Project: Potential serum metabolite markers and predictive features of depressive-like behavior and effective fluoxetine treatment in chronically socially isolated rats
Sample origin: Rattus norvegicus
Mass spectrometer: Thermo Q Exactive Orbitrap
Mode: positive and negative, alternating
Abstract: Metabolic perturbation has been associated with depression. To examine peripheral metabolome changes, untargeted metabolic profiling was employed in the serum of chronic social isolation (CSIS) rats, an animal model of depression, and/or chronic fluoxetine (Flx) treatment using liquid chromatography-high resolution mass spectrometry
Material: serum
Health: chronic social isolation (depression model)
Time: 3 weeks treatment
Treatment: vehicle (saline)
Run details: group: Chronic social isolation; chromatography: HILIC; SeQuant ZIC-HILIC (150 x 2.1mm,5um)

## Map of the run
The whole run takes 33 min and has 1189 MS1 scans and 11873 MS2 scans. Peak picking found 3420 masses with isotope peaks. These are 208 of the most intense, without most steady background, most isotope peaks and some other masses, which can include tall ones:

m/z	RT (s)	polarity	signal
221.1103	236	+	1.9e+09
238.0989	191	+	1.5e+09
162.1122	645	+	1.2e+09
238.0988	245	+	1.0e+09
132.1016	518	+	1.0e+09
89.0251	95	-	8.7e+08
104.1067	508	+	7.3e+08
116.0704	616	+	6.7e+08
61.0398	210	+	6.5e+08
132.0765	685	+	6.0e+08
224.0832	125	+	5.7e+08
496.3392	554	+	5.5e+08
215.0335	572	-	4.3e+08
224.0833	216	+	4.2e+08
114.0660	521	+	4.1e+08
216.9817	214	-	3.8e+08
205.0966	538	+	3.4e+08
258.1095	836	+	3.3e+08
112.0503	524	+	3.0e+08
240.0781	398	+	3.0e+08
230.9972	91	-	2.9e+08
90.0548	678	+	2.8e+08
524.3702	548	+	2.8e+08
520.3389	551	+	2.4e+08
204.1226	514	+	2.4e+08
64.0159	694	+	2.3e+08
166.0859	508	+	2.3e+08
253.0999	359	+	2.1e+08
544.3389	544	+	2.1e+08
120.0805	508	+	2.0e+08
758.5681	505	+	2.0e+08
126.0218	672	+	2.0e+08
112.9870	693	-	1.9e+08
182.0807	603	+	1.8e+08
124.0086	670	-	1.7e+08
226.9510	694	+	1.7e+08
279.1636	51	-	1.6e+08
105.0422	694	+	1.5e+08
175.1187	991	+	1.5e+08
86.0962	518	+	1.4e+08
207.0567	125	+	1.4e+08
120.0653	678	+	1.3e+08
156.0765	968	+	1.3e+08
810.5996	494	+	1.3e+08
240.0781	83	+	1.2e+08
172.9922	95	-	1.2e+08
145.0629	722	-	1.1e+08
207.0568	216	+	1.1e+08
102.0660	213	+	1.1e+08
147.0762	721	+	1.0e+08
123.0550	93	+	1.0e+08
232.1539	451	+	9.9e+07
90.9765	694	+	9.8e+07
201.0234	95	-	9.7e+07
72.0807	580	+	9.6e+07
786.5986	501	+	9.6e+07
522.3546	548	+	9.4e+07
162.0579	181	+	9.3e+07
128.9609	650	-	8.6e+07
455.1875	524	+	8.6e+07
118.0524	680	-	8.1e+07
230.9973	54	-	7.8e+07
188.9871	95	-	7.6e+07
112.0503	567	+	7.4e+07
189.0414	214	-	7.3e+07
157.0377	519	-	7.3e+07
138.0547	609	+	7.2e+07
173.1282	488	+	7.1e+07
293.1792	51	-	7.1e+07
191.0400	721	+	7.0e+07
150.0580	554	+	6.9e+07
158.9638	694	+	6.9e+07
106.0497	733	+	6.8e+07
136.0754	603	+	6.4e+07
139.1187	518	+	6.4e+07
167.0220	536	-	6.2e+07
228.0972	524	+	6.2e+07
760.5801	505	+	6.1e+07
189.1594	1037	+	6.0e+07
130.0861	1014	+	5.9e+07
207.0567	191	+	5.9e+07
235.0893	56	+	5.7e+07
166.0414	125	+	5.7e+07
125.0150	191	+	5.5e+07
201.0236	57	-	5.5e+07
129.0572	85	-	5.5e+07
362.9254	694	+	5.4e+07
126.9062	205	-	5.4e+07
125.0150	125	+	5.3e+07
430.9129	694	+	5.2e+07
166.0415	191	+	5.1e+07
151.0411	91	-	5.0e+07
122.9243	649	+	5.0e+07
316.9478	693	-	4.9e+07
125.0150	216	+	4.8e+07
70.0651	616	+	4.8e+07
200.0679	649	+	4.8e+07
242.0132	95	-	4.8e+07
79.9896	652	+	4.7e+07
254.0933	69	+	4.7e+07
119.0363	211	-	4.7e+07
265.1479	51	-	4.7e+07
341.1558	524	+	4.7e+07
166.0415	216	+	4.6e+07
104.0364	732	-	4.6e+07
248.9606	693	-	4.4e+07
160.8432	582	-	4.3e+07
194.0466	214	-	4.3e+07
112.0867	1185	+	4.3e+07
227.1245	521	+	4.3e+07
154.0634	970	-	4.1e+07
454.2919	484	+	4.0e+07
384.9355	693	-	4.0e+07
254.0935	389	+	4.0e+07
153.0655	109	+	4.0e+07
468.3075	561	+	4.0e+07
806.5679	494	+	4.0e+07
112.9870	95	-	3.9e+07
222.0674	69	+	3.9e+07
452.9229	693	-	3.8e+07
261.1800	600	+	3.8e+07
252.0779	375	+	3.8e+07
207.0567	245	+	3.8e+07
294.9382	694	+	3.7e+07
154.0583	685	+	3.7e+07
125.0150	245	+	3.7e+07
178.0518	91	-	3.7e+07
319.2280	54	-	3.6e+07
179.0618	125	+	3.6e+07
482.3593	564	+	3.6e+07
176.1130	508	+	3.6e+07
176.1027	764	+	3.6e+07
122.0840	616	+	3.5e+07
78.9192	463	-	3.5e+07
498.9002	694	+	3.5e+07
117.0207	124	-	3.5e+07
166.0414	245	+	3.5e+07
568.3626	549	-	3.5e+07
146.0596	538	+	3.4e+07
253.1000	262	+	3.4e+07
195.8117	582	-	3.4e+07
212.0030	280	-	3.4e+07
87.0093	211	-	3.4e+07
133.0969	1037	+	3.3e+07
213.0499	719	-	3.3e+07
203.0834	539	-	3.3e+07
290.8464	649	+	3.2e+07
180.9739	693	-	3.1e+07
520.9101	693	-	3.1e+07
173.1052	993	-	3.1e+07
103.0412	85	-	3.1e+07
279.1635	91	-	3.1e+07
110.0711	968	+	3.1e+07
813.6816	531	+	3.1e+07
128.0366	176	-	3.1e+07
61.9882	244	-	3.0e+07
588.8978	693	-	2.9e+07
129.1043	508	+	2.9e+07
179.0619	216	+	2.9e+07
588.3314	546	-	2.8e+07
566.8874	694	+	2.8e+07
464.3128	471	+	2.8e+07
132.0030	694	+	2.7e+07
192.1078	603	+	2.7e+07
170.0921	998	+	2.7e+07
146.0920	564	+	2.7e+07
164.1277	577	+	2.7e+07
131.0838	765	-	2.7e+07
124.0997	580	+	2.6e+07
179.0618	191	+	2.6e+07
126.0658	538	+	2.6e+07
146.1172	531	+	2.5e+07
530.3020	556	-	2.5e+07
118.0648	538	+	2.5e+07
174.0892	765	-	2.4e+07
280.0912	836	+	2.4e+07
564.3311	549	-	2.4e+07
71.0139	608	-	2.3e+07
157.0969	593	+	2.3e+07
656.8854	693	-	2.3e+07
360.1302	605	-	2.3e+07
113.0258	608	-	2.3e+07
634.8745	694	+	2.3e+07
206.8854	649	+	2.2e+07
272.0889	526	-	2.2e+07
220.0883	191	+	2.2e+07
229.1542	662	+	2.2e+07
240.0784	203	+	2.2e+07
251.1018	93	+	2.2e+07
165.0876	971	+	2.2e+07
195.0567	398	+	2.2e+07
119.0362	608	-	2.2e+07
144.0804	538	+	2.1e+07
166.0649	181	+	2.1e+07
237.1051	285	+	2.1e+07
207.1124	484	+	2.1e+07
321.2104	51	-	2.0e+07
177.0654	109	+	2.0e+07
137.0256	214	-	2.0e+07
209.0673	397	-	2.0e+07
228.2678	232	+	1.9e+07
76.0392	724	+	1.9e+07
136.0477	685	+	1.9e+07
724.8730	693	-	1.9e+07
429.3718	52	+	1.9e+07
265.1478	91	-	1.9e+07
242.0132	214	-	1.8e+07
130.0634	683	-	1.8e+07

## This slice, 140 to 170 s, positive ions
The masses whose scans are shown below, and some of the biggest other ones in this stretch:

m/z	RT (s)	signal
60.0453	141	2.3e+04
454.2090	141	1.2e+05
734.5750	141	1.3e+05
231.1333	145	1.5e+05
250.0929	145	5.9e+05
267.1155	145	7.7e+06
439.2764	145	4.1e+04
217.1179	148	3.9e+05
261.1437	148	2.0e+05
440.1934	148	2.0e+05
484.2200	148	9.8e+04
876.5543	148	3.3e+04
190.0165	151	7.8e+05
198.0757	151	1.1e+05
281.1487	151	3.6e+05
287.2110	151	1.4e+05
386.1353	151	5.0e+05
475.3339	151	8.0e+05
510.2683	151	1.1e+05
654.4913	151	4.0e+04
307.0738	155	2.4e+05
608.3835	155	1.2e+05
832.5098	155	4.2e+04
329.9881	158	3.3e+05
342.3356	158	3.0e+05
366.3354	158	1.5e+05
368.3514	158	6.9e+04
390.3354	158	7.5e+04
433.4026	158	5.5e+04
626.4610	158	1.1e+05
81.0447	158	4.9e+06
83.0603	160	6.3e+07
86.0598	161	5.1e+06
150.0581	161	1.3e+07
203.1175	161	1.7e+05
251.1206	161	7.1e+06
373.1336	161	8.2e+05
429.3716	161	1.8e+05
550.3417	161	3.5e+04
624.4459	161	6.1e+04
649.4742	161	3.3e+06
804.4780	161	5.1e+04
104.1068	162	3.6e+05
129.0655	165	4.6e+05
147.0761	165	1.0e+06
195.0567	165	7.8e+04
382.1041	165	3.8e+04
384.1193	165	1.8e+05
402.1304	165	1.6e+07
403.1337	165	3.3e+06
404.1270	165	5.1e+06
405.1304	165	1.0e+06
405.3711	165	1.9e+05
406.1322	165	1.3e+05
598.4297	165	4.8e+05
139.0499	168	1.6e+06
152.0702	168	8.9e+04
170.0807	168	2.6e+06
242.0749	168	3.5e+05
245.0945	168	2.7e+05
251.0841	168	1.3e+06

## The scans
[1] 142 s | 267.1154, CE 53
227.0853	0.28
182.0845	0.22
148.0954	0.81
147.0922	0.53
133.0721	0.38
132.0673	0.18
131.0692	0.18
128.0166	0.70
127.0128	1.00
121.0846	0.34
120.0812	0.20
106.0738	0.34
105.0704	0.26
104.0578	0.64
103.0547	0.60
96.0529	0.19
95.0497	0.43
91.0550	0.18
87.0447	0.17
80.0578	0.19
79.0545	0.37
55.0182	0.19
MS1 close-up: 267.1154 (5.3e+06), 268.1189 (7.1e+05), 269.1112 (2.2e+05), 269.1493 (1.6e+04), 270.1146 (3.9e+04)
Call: No annotation.

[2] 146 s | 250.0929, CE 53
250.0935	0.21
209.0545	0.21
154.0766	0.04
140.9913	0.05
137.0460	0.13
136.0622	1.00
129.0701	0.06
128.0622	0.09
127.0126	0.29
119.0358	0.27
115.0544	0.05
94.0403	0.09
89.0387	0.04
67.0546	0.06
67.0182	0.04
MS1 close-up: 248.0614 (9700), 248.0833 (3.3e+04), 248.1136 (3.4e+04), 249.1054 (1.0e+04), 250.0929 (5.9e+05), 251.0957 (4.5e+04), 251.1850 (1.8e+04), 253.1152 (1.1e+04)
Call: Ion C10H12N5O3+, likely [M+H]+ of C10H11N5O3; structure open. (p = 0.95). Likely class: Imidazopyrimidines.
Structure candidates for C10H11N5O3 [M+H]+, most likely first: Nc1ncnc2c1ncn2C1C=C(O)C(CO)O1 (in silico): 13%; Nc1ncnc2c1ncn2C1OC(CO)C=C1O: 11%; Nc1ncnc2c1ncn2C1OC(CO)C2OC21: 7%; none of these: 69%
Peak formulas, by exact mass: 67.0182 C4H3O+; 67.0546 C5H7+; 89.0387 C7H5+; 94.0403 C4H4N3+; 119.0358 C5H3N4+; 136.0622 C5H6N5+; 137.0460 C5H5N4O+; 209.0545 C7H7N5O3+•; 250.0935 precursor

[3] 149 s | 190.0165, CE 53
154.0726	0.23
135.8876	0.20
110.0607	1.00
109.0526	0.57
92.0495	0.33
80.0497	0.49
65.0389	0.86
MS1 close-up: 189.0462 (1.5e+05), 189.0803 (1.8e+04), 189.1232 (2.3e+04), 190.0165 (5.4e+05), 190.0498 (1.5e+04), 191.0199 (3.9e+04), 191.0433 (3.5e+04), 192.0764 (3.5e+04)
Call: Ion C6H8NO4S+, likely [M+H]+ of C6H7NO4S; structure open. (p = 0.99). Likely class: Organic sulfuric acids and derivatives.
Structure candidates for C6H7NO4S [M+H]+, most likely first: 2-Aminophenyl sulfate, Nc1ccccc1OS(=O)(=O)O: 16%; 4-aminophenyl hydrogen sulfate, Nc1ccc(OS(=O)(=O)O)cc1: 5%; none of these: 79%
Peak formulas, by exact mass: 65.0389 C5H5+; 80.0497 C5H6N+; 92.0495 C6H6N+ (loss of H2O4S); 109.0526 C6H7NO+•; 110.0607 C6H8NO+ (loss of SO3)

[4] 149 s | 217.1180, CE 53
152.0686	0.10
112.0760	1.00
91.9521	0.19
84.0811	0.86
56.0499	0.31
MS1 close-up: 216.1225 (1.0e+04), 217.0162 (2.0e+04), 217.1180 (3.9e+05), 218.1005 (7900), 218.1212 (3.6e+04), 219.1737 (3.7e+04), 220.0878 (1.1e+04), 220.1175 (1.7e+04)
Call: The ion is C9H17N2O4+. (p = 1.00).
Peak formulas, by exact mass: 56.0499 C3H6N+; 84.0811 C5H10N+; 112.0760 C6H10NO+

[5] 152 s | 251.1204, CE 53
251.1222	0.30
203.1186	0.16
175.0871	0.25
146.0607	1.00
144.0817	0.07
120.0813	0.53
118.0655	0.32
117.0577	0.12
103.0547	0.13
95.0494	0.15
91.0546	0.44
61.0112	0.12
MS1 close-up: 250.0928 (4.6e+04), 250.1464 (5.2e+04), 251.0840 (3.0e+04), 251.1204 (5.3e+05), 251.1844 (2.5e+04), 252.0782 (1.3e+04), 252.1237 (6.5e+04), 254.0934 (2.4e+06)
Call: The ion is C13H19N2OS+. (p = 0.97).
Peak formulas, by exact mass: 61.0112 C2H5S+; 91.0546 C7H7+; 95.0494 C6H7O+; 103.0547 C8H7+; 117.0577 C8H7N+•; 118.0655 C8H8N+; 120.0813 C8H10N+; 144.0817 C10H10N+; 146.0607 C9H8NO+; 175.0871 C10H11N2O+ (loss of C3H8S); 203.1186 C12H15N2O+ (loss of CH4S); 251.1222 precursor

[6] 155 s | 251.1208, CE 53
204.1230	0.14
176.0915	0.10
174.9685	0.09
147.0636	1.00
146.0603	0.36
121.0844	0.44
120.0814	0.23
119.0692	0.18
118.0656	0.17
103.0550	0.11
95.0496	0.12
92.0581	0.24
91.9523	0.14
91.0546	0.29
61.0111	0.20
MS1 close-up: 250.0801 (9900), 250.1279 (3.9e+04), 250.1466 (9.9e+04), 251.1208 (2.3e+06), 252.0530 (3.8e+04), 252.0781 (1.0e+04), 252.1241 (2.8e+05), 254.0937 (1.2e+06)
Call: The ion is C13H19N2OS+. This scan alone may not settle the call. Some main peaks are unassigned, so the spectrum may be mixed.

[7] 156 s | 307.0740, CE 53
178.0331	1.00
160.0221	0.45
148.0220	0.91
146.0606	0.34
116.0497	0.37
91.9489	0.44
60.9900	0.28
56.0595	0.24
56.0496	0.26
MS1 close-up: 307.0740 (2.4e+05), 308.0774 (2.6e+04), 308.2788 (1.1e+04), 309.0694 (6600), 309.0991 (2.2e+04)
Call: Tentative composition C14H15N2O4S+. This scan alone may not settle the call. (p = 0.86).
Peak formulas, by exact mass: 56.0496 C3H6N+; 116.0497 C8H6N+; 146.0606 C9H8NO+; 148.0220 C8H6NS+; 160.0221 C9H6NS+; 178.0331 C9H8NOS+

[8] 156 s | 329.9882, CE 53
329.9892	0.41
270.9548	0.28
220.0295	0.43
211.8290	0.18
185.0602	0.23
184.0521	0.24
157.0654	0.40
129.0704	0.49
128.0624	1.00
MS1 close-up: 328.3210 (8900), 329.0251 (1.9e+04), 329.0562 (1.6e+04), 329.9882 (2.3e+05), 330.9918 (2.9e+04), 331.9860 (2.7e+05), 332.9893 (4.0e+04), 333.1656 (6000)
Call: Formula candidates: C13H14BrClNO2+, score 0.68; C12H14BrNO3P+, score 0.14. The first would be C13H13BrClNO2 as [M+H]+. Under C13H14BrClNO2+: assigned product ions: 184.0521 C9H11ClNO+, 157.0654 C11H9O+, 129.0704 C10H9+.

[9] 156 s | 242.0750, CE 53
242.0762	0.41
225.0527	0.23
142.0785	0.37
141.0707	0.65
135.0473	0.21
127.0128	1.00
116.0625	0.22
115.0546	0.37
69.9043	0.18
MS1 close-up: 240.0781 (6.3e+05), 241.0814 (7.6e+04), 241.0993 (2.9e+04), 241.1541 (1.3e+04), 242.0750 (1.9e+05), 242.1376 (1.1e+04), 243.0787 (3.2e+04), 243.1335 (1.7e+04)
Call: The ion is C12H15ClNO2+. What was isolated is the M+2 isotope of that ion.

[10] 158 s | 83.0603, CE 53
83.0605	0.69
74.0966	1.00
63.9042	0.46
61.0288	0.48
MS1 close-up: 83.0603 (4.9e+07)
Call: Tentative composition C4H7N2+. Some main peaks are unassigned, so the spectrum may be mixed.

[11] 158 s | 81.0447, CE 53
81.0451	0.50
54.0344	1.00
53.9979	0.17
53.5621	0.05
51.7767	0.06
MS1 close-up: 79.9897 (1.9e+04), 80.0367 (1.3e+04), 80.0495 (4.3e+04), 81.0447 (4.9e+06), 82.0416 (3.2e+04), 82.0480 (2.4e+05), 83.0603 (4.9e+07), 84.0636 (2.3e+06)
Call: Ion C4H5N2+, likely [M+H]+ of C4H4N2; structure open. (p = 0.88).
Structure candidates for C4H4N2 [M+H]+, most likely first: Pyrimidine, c1cncnc1: 29%; Pyridazine, c1ccnnc1: 7%; Pyrazine, c1cnccn1: 7%; none of these: 57%
Peak formulas, by exact mass: 54.0344 C3H4N+ (loss of HCN); 81.0451 precursor

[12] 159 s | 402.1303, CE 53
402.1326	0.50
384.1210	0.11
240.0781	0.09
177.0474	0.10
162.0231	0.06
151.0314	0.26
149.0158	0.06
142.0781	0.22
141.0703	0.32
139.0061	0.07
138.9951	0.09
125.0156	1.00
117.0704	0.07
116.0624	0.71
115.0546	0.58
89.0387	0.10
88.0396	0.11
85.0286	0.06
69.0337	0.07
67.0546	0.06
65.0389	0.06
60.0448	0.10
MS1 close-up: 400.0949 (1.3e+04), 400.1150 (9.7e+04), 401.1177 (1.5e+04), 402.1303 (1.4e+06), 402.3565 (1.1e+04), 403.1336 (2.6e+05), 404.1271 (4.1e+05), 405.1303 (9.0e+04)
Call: Mass differences fit H2O to 384.1210. Formula candidates: C17H25NO8P+, score 0.67; C18H25ClNO7+, score 0.32. The first would be C17H24NO8P as [M+H]+. Under C17H25NO8P+: assigned product ions: 384.1210 C17H23NO7P+, 141.0703 C11H9+, 117.0704 C9H9+, 115.0546 C9H7+, 89.0387 C7H5+, 88.0396 C3H6NO2+, 85.0286 C4H5O2+, 69.0337 C4H5O+, 67.0546 C5H7+, 65.0389 C5H5+, 60.0448 C2H6NO+.

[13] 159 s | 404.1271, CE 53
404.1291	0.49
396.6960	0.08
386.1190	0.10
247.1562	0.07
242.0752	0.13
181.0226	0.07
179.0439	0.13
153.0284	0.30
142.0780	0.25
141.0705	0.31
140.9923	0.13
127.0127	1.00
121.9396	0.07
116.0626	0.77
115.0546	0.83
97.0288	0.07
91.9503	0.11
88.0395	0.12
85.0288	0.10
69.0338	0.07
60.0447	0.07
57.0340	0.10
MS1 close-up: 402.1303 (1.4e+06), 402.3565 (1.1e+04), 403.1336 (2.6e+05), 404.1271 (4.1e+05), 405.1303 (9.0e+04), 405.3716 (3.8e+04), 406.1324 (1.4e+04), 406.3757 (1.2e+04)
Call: Mass differences fit H2O to 386.1190, C6H10O5 to 242.0752.

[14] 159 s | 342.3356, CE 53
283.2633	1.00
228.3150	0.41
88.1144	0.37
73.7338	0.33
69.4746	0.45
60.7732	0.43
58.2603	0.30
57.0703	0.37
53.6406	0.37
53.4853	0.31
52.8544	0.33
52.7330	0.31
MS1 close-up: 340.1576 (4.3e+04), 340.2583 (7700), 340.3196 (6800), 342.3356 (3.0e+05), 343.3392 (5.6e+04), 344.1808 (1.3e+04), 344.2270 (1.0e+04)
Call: The ion is C21H44NO2+. Some main peaks are unassigned, so the spectrum may be mixed.

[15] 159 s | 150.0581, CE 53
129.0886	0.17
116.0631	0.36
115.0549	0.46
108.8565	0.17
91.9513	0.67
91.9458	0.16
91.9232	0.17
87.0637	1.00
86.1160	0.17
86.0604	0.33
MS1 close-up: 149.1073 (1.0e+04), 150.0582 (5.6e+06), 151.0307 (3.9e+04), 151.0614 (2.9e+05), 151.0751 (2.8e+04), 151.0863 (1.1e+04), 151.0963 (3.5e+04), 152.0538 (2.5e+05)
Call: Tentative composition C5H12NO2S+. Some main peaks are unassigned, so the spectrum may be mixed.

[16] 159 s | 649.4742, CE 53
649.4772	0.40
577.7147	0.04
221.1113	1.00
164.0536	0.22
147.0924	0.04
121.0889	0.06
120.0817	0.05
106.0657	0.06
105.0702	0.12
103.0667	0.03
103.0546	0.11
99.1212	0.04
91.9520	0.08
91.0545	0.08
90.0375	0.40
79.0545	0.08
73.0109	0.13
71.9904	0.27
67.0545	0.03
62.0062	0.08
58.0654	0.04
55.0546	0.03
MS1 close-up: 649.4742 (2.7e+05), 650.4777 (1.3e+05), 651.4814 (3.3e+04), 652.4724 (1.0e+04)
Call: Not annotated.

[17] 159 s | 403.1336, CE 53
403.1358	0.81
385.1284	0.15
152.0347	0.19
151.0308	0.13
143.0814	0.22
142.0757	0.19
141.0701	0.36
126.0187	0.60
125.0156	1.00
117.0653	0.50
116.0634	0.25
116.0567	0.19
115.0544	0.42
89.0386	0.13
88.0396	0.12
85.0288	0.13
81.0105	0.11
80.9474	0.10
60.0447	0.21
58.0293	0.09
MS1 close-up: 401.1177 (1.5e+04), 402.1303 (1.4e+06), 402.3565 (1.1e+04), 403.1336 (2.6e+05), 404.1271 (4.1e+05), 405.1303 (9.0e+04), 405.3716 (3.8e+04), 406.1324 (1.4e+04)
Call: Not annotated.

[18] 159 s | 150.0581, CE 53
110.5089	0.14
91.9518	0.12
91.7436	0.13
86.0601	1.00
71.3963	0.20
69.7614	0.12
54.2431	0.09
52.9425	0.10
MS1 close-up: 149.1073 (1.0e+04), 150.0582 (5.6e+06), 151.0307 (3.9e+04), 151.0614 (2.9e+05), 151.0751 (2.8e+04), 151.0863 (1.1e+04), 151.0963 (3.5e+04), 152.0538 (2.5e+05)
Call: Ion C5H12NO2S+, likely [M+H]+ of C5H11NO2S; structure open. (p = 0.83).
Peak formulas, by exact mass: 86.0601 C4H8NO+ (loss of CH4OS)

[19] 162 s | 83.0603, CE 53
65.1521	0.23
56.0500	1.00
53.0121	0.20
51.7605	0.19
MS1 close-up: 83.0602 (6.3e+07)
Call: Ion C4H7N2+, likely [M+H]+ of C4H6N2; structure open. This scan alone may not settle the call. (p = 0.90).
Structure candidates for C4H6N2 [M+H]+, most likely first: Fomepizole, Cc1cn[nH]c1: 34%; 4-methylimidazole, Cc1cnc[nH]1: 6%; none of these: 60%
Peak formulas, by exact mass: 56.0500 C3H6N+ (loss of HCN)

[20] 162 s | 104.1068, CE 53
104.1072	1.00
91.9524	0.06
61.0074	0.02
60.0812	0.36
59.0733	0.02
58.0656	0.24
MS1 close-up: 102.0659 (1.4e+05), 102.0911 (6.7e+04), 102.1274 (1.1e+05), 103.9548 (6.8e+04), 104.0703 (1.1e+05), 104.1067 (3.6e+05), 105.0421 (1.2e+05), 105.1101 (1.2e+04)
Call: Best structure, with high confidence: Choline, C[N+](C)(C)CCO (C5H14NO, [M]+). (p = 0.92).
Structure candidates for C5H14NO [M]+, most likely first: Choline, C[N+](C)(C)CCO: 92%; none of these: 8%
Peak formulas, by exact mass: 58.0656 C3H8N+ dimethyliminium; 60.0812 C3H10N+ protonated trimethylamine; 104.1072 precursor

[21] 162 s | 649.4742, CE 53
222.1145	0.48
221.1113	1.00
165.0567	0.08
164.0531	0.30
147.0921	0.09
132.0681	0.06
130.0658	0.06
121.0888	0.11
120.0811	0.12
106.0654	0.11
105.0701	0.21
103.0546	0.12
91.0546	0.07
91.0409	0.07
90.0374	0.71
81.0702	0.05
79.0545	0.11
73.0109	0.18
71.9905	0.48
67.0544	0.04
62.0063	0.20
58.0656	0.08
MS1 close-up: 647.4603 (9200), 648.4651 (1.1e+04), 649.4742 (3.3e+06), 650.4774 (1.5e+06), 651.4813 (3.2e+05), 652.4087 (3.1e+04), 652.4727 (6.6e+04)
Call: No annotation.

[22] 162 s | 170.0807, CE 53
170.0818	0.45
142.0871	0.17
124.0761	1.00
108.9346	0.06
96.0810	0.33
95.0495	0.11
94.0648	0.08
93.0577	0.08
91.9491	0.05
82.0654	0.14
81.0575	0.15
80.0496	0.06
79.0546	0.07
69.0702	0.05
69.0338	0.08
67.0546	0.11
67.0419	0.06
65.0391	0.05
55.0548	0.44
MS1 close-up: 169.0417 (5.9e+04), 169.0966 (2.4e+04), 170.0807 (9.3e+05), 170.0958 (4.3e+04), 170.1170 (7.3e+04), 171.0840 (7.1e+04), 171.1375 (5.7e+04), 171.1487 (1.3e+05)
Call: The ion is C8H12NO3+. (p = 1.00).
Peak formulas, by exact mass: 55.0548 C4H7+; 65.0391 C5H5+; 67.0546 C5H7+; 69.0338 C4H5O+; 69.0702 C5H9+; 79.0546 C6H7+ (loss of C2H5NO3); 80.0496 C5H6N+ (loss of C3H6O3); 82.0654 C5H8N+ (loss of C3H4O3); 94.0648 C6H8N+ (loss of C2H4O3); 95.0495 C6H7O+ (loss of C2H5NO2); 96.0810 C6H10N+ (loss of C2H2O3); 124.0761 C7H10NO+ (loss of CH2O2); 142.0871 C7H12NO2+ (loss of CO); 170.0818 precursor

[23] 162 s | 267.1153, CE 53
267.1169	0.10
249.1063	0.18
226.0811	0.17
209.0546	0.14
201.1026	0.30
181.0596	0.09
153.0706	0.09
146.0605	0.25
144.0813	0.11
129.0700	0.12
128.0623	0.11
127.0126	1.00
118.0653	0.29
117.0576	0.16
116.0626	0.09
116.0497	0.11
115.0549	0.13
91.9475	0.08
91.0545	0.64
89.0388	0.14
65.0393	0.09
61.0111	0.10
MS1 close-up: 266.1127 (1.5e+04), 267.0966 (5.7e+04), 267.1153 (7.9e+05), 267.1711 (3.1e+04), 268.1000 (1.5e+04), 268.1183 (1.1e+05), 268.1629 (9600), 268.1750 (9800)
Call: Mass differences fit H2O to 249.1063.

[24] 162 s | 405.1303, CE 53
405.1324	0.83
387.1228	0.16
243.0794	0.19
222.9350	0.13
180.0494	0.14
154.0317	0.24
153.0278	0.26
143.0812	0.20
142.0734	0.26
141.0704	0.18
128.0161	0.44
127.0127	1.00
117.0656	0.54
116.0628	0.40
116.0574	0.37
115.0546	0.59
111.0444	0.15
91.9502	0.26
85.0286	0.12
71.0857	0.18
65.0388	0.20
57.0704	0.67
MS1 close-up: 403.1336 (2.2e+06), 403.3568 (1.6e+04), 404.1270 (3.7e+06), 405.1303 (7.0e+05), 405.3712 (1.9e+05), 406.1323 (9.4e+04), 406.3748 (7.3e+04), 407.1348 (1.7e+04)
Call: Mass differences fit H2O to 387.1228, C6H10O5 to 243.0794.

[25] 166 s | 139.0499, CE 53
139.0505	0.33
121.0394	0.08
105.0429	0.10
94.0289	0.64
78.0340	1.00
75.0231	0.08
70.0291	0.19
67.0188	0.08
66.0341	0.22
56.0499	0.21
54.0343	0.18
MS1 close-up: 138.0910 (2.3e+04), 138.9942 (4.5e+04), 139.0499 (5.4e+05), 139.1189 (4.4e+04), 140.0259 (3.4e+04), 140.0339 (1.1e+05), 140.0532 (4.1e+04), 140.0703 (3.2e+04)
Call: The ion is C6H7N2O2+. (p = 1.00).
Peak formulas, by exact mass: 54.0343 C3H4N+ (loss of C3H3NO2); 56.0499 C3H6N+ (loss of C3HNO2); 66.0341 C4H4N+ (loss of C2H3NO2); 67.0188 C4H3O+ (loss of C2H4N2O); 70.0291 C3H4NO+ (loss of C3H3NO); 78.0340 C5H4N+ (loss of CH3NO2); 94.0289 C5H4NO+ (loss of CH3NO); 121.0394 C6H5N2O+ (loss of H2O); 139.0505 precursor

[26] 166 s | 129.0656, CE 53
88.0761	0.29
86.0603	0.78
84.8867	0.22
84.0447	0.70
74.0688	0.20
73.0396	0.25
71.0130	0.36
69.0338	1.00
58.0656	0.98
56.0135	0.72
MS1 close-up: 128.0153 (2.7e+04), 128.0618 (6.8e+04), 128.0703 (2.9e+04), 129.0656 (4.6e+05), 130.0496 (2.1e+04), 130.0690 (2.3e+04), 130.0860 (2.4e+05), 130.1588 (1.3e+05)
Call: Level 2: 5,6-dihydro thymine | C5H8N2O2 | [M+H]+ | CC1CNC(=O)NC1=O.
Peak formulas, by exact mass: 56.0135 C2H2NO+ (loss of C3H7NO); 58.0656 C3H8N+ (loss of C2HNO2); 69.0338 C4H5O+ (loss of CH4N2O); 73.0396 C2H5N2O+ (loss of C3H4O); 84.0447 C4H6NO+ (loss of CH3NO); 86.0603 C4H8NO+ (loss of HNCO)

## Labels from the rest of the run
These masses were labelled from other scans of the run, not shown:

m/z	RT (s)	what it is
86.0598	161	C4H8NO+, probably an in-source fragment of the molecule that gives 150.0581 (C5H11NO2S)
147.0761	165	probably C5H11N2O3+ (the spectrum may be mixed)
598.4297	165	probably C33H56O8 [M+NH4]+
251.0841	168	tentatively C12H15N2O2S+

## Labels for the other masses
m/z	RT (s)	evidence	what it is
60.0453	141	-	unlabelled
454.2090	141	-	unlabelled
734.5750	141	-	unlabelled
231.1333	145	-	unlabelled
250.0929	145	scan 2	probably C10H11N5O3 [M+H]+
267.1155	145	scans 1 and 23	unlabelled
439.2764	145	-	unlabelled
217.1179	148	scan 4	C9H17N2O4+
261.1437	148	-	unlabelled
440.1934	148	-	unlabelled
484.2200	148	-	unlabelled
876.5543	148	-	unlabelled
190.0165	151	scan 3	probably C6H7NO4S [M+H]+
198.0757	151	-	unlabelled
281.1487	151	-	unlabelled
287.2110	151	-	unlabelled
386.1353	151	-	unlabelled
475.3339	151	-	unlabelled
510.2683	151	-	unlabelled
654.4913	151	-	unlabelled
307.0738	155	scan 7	tentatively C14H15N2O4S+
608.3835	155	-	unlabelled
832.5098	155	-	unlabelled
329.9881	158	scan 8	unlabelled
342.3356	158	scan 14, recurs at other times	probably C21H44NO2+ (the spectrum may be mixed) (perhaps background, or a peak's tail)
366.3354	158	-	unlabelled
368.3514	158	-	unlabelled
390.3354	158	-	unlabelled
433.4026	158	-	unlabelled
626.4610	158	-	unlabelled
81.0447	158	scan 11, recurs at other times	probably C4H4N2 [M+H]+ (perhaps background, or a peak's tail)
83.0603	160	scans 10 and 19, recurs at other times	probably C4H6N2 [M+H]+ (perhaps background, or a peak's tail)
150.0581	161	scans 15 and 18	probably C5H11NO2S [M+H]+
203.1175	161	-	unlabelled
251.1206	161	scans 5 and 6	C13H19N2OS+
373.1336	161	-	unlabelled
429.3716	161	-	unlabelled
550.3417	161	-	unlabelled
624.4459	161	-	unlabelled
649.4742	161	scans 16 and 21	unlabelled
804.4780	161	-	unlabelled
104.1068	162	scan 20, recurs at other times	Choline, C5H14NO [M]+ (perhaps background, or a peak's tail)
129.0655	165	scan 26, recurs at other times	putatively 5,6-dihydro thymine, C5H8N2O2 [M+H]+ (perhaps background, or a peak's tail)
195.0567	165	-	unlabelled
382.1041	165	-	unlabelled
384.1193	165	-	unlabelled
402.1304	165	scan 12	unlabelled
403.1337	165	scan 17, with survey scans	probably an isotope peak of 402.1304
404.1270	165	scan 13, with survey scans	probably an isotope peak of 402.1304
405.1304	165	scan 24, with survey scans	probably an isotope peak of 402.1304
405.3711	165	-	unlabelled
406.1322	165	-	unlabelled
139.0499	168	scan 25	C6H7N2O2+
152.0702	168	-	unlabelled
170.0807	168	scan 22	C8H12NO3+
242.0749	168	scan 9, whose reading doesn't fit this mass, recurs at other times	unlabelled (perhaps background, or a peak's tail)
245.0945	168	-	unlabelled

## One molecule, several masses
- At 161 s, 2 masses probably come from one molecule, C5H11NO2S: 150.0581 [M+H]+ and 86.0598 fragment.